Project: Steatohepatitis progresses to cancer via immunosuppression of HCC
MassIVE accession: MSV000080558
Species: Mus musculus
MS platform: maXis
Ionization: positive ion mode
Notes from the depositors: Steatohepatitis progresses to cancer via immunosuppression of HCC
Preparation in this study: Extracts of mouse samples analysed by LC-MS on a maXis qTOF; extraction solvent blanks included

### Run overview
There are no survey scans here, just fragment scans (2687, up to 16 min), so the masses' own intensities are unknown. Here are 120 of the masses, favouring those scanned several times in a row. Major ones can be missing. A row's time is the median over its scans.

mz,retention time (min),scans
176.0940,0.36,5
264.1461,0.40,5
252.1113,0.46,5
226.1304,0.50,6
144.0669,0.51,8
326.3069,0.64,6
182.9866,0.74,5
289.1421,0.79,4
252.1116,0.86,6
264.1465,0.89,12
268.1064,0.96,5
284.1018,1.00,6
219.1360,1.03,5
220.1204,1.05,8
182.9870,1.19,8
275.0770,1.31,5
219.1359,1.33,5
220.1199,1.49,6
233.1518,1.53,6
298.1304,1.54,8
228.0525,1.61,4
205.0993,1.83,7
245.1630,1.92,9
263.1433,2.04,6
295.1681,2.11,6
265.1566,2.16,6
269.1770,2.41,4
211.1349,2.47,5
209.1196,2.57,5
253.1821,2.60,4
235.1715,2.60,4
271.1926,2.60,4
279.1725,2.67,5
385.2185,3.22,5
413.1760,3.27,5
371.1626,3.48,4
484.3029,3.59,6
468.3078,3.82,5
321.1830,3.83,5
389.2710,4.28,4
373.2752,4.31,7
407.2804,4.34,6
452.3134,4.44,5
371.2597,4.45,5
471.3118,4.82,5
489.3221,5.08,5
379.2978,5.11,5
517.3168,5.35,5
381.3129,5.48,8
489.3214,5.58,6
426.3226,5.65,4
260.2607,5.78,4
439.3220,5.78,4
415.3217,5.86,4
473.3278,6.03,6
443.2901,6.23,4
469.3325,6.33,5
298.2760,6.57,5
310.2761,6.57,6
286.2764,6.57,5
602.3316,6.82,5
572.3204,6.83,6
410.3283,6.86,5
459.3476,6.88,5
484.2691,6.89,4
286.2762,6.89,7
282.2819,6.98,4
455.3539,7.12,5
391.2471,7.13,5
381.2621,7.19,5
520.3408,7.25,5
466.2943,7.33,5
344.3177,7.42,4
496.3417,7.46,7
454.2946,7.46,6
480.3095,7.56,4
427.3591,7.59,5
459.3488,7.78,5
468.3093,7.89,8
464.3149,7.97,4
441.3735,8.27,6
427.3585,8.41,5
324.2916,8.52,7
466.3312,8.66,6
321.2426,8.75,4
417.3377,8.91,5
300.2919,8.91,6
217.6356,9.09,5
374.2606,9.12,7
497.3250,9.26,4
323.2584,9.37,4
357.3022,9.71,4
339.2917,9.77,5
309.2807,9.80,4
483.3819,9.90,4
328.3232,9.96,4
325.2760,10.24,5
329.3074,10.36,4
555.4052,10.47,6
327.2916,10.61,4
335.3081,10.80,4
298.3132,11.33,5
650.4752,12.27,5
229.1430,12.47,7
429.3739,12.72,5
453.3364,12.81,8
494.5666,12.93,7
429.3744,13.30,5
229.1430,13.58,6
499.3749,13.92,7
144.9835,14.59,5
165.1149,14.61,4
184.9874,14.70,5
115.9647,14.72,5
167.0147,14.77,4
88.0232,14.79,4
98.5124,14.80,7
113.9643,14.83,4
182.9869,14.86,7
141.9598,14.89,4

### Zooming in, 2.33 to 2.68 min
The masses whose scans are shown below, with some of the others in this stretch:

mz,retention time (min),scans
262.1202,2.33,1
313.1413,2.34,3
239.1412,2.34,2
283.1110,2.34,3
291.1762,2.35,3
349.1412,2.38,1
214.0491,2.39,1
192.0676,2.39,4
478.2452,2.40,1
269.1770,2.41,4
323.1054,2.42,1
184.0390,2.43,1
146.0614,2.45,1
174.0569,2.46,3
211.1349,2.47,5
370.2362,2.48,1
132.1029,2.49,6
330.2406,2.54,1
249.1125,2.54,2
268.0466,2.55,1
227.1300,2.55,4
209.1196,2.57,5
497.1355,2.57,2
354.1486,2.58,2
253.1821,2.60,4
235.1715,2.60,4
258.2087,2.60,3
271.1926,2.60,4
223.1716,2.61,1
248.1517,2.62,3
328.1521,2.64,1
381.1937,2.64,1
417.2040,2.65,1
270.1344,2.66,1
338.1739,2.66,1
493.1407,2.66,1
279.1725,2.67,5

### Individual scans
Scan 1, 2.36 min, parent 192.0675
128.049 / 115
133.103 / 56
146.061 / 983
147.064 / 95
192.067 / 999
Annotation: Likely formula C10H9NO3 ([M+H]+, ion C10H10NO3+). A better scan would help confirm this. (p = 0.85).
Ranked candidates for C10H9NO3 [M+H]+: 0.18 (2-oxo-2,3-dihydro-1H-indol-3-yl)acetic acid, O=C(O)CC1C(O)=Nc2ccccc21; 0.05 3-oxo-2,4-dihydro-1H-quinoline-2-carboxylic acid, O=C(O)C1Nc2ccccc2CC1=O; 0.03 2-oxo-1,2,3,4-tetrahydroquinoline-4-carboxylic acid, O=C(O)C1CC(O)=Nc2ccccc21; 0.03 5-hydroxyindole-3-acetic acid, O=C(O)Cc1c[nH]c2ccc(O)cc12; 0.71 something else
Assigned peaks: 128.049 C9H6N+ loss of CH2O2 + H2O; 146.061 C9H8NO+ loss of CH2O2; 192.067 precursor

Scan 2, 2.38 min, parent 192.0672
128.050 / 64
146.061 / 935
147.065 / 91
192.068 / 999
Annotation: Mass differences fit CH2O2 to 146.061. Candidate ion formulas, none certain: C10H10NO3+ 0.81. Top candidate: [M+H]+ of C10H9NO3. Assuming C10H10NO3+: fragments: 146.061 C9H8NO+, 128.050 C9H6N+. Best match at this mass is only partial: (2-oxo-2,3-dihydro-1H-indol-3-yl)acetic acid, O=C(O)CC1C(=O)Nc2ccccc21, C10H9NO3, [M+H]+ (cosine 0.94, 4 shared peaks).

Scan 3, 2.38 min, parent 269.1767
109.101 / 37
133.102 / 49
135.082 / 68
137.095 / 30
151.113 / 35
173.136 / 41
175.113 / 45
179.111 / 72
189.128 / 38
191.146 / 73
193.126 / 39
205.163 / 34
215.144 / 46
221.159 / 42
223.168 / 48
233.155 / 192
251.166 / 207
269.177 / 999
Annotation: Likely formula C15H24O4 ([M+H]+, ion C15H25O4+). (p = 0.83).
Ranked candidates for C15H24O4 [M+H]+: 0.10 Deoxydihydro-artemisinin, CC1CCC2C(C)C(O)OC3OC4(C)CCC1C32O4; 0.03 CC1CCC2C(C)COC3OC4(C)CCC1C32OO4; 0.87 something else
Assigned peaks: 109.101 C8H13+; 133.102 C10H13+; 135.082 C9H11O+; 151.113 C10H15O+; 175.113 C12H15O+; 189.128 C13H17O+; 215.144 C15H19O+ loss of 3 H2O; 223.168 C14H23O2+ loss of CH2O2; 233.155 C15H21O2+ loss of 2 H2O; 251.166 C15H23O3+ loss of H2O; 269.177 precursor

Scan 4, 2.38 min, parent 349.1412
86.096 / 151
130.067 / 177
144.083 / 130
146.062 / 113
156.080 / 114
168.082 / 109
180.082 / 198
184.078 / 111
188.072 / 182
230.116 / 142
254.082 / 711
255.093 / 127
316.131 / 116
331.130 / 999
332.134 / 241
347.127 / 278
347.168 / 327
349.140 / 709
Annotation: Ion formula probably C17H21N2O6+. A better scan would help confirm this. (p = 0.79).
Assigned peaks: 86.096 C5H12N+; 144.083 C10H10N+; 168.082 C12H10N+; 180.082 C13H10N+; 184.078 C12H10NO+; 188.072 C11H10NO2+; 254.082 C15H12NO3+; 331.130 C17H19N2O5+ loss of H2O; 349.140 precursor

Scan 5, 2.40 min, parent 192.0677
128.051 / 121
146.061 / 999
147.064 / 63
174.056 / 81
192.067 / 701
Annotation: The ion is C10H10NO3+. A better scan would help confirm this. (p = 0.94).
Assigned peaks: 128.051 C9H6N+ loss of CH2O2 + H2O; 146.061 C9H8NO+ loss of CH2O2; 174.056 C10H8NO2+ loss of H2O; 192.067 precursor

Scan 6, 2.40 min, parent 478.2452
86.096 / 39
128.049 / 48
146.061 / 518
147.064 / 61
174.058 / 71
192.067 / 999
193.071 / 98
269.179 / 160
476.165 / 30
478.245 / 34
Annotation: Ion formula probably C25H36NO8+. (p = 0.61).
Assigned peaks: 128.049 C9H6N+; 146.061 C9H8NO+; 192.067 C10H10NO3+; 478.245 precursor

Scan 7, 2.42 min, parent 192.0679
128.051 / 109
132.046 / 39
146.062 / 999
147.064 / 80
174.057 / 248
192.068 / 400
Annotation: Likely (2-oxo-2,3-dihydro-1H-indol-3-yl)acetic acid, O=C(O)CC1C(O)=Nc2ccccc21 (C10H9NO3, [M+H]+). (p = 0.78). Likely class: Indoles and derivatives.
Ranked candidates for C10H9NO3 [M+H]+: 0.78 (2-oxo-2,3-dihydro-1H-indol-3-yl)acetic acid, O=C(O)CC1C(O)=Nc2ccccc21; 0.03 4-hydroxy-1,2-dihydroquinoline-2-carboxylic acid, O=C(O)C1C=C(O)c2ccccc2N1; 0.19 something else
Assigned peaks: 128.051 C9H6N+ loss of CH2O2 + H2O; 146.062 C9H8NO+ loss of CH2O2; 174.057 C10H8NO2+ loss of H2O; 192.068 precursor

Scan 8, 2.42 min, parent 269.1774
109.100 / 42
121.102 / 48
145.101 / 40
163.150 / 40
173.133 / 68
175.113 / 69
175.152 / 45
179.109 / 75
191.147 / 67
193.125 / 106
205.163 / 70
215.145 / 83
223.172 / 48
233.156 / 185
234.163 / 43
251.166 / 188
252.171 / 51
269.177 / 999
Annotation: Likely formula C15H24O4 ([M+H]+, ion C15H25O4+). (p = 0.84).
Ranked candidates for C15H24O4 [M+H]+: 0.10 Deoxydihydro-artemisinin, CC1CCC2C(C)C(O)OC3OC4(C)CCC1C32O4; 0.03 CC1CCC2C(C)COC3OC4(C)CCC1C32OO4; 0.87 something else
Assigned peaks: 109.100 C8H13+; 121.102 C9H13+; 145.101 C11H13+; 163.150 C12H19+; 173.133 C13H17+; 175.113 C12H15O+; 179.109 C11H15O2+ loss of C4H10O2; 215.145 C15H19O+ loss of 3 H2O; 223.172 C14H23O2+ loss of CH2O2; 233.156 C15H21O2+ loss of 2 H2O; 251.166 C15H23O3+ loss of H2O; 269.177 precursor

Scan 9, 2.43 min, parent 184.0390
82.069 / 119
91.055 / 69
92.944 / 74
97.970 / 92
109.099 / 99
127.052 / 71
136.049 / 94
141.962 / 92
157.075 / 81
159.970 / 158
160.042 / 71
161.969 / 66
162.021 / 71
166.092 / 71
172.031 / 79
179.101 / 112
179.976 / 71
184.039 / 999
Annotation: Small ions: 91.055 C7H7+. Commonly read as 91.055 (benzyl or tropylium), though other structures fit. Formula: undetermined. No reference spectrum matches.

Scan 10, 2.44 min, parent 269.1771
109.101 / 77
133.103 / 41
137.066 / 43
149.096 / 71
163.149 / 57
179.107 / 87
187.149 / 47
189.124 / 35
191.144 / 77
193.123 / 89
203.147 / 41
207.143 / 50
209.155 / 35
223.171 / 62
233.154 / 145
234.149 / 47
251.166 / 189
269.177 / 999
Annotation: The ion is C15H25O4+. A better scan would help confirm this. (p = 0.91).
Assigned peaks: 109.101 C8H13+; 133.103 C10H13+; 149.096 C10H13O+; 163.149 C12H19+; 179.107 C11H15O2+ loss of C4H10O2; 187.149 C14H19+; 191.144 C13H19O+ loss of C2H6O3; 193.123 C12H17O2+ loss of C3H8O2; 209.155 C13H21O2+ loss of C2H4O2; 223.171 C14H23O2+ loss of CH2O2; 233.154 C15H21O2+ loss of 2 H2O; 251.166 C15H23O3+ loss of H2O; 269.177 precursor

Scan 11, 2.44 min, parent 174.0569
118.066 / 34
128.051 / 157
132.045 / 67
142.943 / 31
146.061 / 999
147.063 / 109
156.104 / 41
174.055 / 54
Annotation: Ion formula probably C10H8NO2+. A better scan would help confirm this. (p = 0.90).
Ranked candidates: 0.07 N-Phenylmaleimide, O=C1C=CC(=O)N1c1ccccc1 as [M+H]+; 0.05 (2-oxo-2,3-dihydro-1H-indol-3-yl)acetic acid, O=C(O)CC1C(O)=Nc2ccccc21 as [M+H-H2O]+; 0.88 something else
Assigned peaks: 132.045 C8H6NO+ loss of C2H2O; 146.061 C9H8NO+ loss of CO; 174.055 precursor

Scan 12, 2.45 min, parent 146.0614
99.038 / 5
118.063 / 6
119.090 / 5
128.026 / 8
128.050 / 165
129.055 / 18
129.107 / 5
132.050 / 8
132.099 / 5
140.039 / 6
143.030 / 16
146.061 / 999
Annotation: Ion formula probably C9H8NO+. A better scan would help confirm this. (p = 0.83).
Assigned peaks: 128.050 C9H6N+ loss of H2O; 146.061 precursor

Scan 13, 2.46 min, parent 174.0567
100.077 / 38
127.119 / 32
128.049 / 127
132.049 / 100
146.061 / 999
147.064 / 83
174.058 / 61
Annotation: Ion formula probably C10H8NO2+. A better scan would help confirm this. (p = 0.84).
Ranked candidates: 0.18 (2-oxo-2,3-dihydro-1H-indol-3-yl)acetic acid, O=C(O)CC1C(O)=Nc2ccccc21 as [M+H-H2O]+; 0.03 N-Phenylmaleimide, O=C1C=CC(=O)N1c1ccccc1 as [M+H]+; 0.79 something else
Assigned peaks: 128.049 C9H6N+ loss of CH2O2; 146.061 C9H8NO+ loss of CO

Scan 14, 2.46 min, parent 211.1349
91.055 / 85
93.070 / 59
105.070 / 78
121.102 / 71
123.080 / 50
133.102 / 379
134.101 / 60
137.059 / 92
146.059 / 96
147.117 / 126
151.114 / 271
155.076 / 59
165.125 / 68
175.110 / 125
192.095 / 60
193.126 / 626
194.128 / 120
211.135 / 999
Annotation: The ion is C12H19O3+.

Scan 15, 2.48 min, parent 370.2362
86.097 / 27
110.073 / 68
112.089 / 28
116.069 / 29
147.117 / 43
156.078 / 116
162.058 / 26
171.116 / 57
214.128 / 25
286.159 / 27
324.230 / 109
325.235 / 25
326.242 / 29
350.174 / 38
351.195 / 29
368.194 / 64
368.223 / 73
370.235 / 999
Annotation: Ion formula probably C18H32N3O5+. A better scan would help confirm this.

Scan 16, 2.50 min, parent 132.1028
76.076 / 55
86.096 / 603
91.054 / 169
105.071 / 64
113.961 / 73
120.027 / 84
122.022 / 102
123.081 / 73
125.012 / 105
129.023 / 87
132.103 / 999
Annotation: [M+H]+ of C6H13NO2; a weak lead is Leucine, CC(C)CC(N)C(=O)O or something close to it.

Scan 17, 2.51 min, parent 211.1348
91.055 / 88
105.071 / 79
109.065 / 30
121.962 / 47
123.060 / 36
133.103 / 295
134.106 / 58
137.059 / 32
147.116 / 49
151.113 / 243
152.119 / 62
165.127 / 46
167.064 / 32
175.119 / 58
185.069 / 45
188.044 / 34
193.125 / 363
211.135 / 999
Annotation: Likely formula C12H18O3 ([M+H]+, ion C12H19O3+). (p = 0.85).
Ranked candidates for C12H18O3 [M+H]+: 0.34 Jasmonic acid, CCC=CCC1C(=O)CCC1CC(=O)O; 0.66 something else
Assigned peaks: 91.055 C7H7+; 105.071 C8H9+; 109.065 C7H9O+; 133.103 C10H13+ loss of C2H6O3; 137.059 C8H9O2+ loss of C4H10O; 151.113 C10H15O+ loss of C2H4O2; 165.127 C11H17O+ loss of CH2O2; 211.135 precursor

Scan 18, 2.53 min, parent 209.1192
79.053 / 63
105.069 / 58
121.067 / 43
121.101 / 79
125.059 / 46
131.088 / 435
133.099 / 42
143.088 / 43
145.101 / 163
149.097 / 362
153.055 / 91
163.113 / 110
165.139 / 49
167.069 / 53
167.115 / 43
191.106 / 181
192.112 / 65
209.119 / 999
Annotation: Ion formula probably C12H17O3+. A better scan would help confirm this.

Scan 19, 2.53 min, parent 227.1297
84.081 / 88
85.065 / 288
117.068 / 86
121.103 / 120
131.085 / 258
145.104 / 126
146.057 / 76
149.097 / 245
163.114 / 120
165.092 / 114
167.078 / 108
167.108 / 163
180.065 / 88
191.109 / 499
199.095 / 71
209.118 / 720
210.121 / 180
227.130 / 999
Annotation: Mass differences fit 2 H2O to 191.109, C2H4O2 to 167.108, CH2O2 + H2O to 163.114. Small ions: 121.103 C9H13+, 84.081 C5H10N+. Formula: undetermined. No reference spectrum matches.

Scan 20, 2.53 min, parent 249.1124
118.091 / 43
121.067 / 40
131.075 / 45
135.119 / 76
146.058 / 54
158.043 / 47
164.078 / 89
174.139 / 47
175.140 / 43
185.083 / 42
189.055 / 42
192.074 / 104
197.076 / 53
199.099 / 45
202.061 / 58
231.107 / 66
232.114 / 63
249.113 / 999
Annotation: The ion is C12H18NaO4+. This ion alone may not settle the call.

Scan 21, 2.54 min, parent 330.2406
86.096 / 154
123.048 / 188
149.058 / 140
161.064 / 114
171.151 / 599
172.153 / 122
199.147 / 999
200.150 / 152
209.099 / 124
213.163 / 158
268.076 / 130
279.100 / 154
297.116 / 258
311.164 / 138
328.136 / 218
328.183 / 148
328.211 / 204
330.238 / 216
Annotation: The ion is C16H32N3O4+. A better scan would help confirm this.

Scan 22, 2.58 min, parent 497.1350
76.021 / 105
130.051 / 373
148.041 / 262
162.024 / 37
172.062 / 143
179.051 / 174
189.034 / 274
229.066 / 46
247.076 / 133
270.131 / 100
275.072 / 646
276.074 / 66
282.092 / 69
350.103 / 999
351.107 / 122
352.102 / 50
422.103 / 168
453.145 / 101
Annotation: Likely formula C20H24N4O9S ([M+H]+, ion C20H25N4O9S+). (p = 0.81). Likely class: Carboxylic acids and derivatives.
Assigned peaks: 76.021 C2H6NS+; 130.051 C5H8NO3+; 148.041 C8H6NO2+; 172.062 C7H10NO4+; 350.103 C12H20N3O7S+; 352.102 C16H18NO8+; 422.103 C18H20N3O7S+ loss of C2H5NO2; 453.145 C19H25N4O7S+ loss of CO2

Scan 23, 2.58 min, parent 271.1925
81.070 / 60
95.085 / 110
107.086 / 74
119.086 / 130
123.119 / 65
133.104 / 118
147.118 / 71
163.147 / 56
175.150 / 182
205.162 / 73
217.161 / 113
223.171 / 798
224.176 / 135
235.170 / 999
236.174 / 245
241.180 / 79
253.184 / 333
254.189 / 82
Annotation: Likely formula C15H26O4 ([M+H]+, ion C15H27O4+). (p = 0.81).
Assigned peaks: 81.070 C6H9+; 95.085 C7H11+; 107.086 C8H11+; 119.086 C9H11+; 147.118 C11H15+; 163.147 C12H19+; 175.150 C13H19+; 217.161 C15H21O+ loss of 3 H2O; 223.171 C14H23O2+ loss of CH4O2; 235.170 C15H23O2+ loss of 2 H2O; 241.180 C14H25O3+ loss of CH2O

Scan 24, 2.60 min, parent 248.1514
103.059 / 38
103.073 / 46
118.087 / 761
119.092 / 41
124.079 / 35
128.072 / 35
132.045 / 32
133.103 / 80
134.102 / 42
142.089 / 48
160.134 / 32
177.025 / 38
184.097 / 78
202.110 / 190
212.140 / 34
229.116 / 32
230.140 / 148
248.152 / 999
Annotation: Likely formula C11H21NO5 ([M+H]+, ion C11H22NO5+). A better scan would help confirm this. (p = 0.75).
Assigned peaks: 118.087 C5H12NO2+; 128.072 C6H10NO2+; 132.045 C8H6NO+; 133.103 C10H13+; 160.134 C8H18NO2+ loss of C3H4O3; 184.097 C9H14NO3+; 230.140 C11H20NO4+ loss of H2O; 248.152 precursor

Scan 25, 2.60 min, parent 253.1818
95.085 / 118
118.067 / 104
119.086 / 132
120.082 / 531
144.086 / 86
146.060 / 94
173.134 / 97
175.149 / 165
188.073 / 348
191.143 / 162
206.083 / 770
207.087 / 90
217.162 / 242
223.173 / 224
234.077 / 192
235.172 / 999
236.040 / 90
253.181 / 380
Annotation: Mass differences fit H2O to 235.172, CH2O to 223.173, 2 H2O to 217.162. Small ions: 119.086 C9H11+. Formula: undetermined. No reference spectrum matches.

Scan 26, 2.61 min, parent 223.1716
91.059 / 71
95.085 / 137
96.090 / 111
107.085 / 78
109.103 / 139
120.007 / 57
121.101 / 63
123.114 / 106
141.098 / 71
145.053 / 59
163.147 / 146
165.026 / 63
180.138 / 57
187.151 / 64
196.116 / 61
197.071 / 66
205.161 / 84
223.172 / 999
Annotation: The ion is C14H23O2+. A better scan would help confirm this.

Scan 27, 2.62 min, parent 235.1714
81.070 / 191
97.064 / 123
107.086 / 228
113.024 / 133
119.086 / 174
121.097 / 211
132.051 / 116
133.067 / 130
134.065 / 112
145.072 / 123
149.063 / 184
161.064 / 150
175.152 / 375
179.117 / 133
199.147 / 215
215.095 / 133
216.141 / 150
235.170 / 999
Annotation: Comes out with scan 23, and the two masses fit one molecule, C15H26O4, as [M+H]+ there and [M+H-2H2O]+ here. From this scan alone: Mass differences fit C2H4O2 to 175.152. Small ions: 119.086 C9H11+, 107.086 C8H11+. Formula: undetermined. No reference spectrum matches.

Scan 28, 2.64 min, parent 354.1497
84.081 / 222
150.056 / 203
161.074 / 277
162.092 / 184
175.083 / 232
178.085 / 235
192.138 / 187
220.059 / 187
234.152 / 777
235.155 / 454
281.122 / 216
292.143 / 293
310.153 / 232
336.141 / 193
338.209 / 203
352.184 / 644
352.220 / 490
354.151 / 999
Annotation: Mass differences fit H2O to 336.141. Small ions: 84.081 C5H10N+. Commonly read as 84.081 (lysine or pipecolate immonium), though other structures fit. Formula: undetermined. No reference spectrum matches.

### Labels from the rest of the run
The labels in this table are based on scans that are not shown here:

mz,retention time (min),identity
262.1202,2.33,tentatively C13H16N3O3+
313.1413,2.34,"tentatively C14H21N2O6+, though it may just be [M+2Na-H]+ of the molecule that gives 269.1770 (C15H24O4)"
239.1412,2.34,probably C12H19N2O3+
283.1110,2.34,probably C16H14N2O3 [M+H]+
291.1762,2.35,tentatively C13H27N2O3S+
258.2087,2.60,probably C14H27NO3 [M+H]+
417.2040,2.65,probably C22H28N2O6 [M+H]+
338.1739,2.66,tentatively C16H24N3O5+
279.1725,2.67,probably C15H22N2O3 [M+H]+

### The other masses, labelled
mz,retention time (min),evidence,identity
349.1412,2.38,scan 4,tentatively C17H21N2O6+
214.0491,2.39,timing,"probably [M+Na]+ of the molecule that gives 192.0676 (likely (2-oxo-2,3-dihydro-1H-indol-3-yl)acetic acid)"
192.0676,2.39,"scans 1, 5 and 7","likely (2-oxo-2,3-dihydro-1H-indol-3-yl)acetic acid, C10H9NO3 [M+H]+"
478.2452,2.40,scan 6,tentatively C25H36NO8+
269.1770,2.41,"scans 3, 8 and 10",probably C15H24O4 [M+H]+
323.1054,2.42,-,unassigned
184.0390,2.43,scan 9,unassigned
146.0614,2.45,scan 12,tentatively C9H8NO+
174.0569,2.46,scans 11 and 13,tentatively C10H8NO2+
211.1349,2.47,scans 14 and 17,probably C12H18O3 [M+H]+
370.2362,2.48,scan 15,tentatively C18H32N3O5+
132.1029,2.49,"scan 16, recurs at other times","tentatively Leucine or an isomer, C6H13NO2 [M+H]+ (perhaps background, or a peak's tail)"
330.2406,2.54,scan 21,probably C16H32N3O4+
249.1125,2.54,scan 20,probably C12H18NaO4+
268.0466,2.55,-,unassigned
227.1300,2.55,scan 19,unassigned
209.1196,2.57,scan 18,tentatively C12H17O3+
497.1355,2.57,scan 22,probably C20H24N4O9S [M+H]+
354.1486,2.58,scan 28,unassigned
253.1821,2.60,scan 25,unassigned
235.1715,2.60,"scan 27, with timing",probably [M+H-2H2O]+ of the molecule that gives 271.1926 (C15H26O4)
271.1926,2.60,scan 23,probably C15H26O4 [M+H]+
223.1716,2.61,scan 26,probably C14H23O2+
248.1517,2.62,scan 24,probably C11H21NO5 [M+H]+
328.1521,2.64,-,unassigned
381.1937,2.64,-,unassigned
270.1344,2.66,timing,probably [M+Na]+ of the molecule that gives 248.1517 (C11H21NO5)
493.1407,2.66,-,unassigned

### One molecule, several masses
- At 2.39 min, 2 masses probably come from one molecule, likely (2-oxo-2,3-dihydro-1H-indol-3-yl)acetic acid (C10H9NO3): 192.0676 [M+H]+ and 214.0491 [M+Na]+.
- At 2.60 min, 2 masses probably come from one molecule, C15H26O4: 271.1926 [M+H]+ and 235.1715 [M+H-2H2O]+.
- At 2.62 min, 2 masses probably come from one molecule, C11H21NO5: 248.1517 [M+H]+ and 270.1344 [M+Na]+.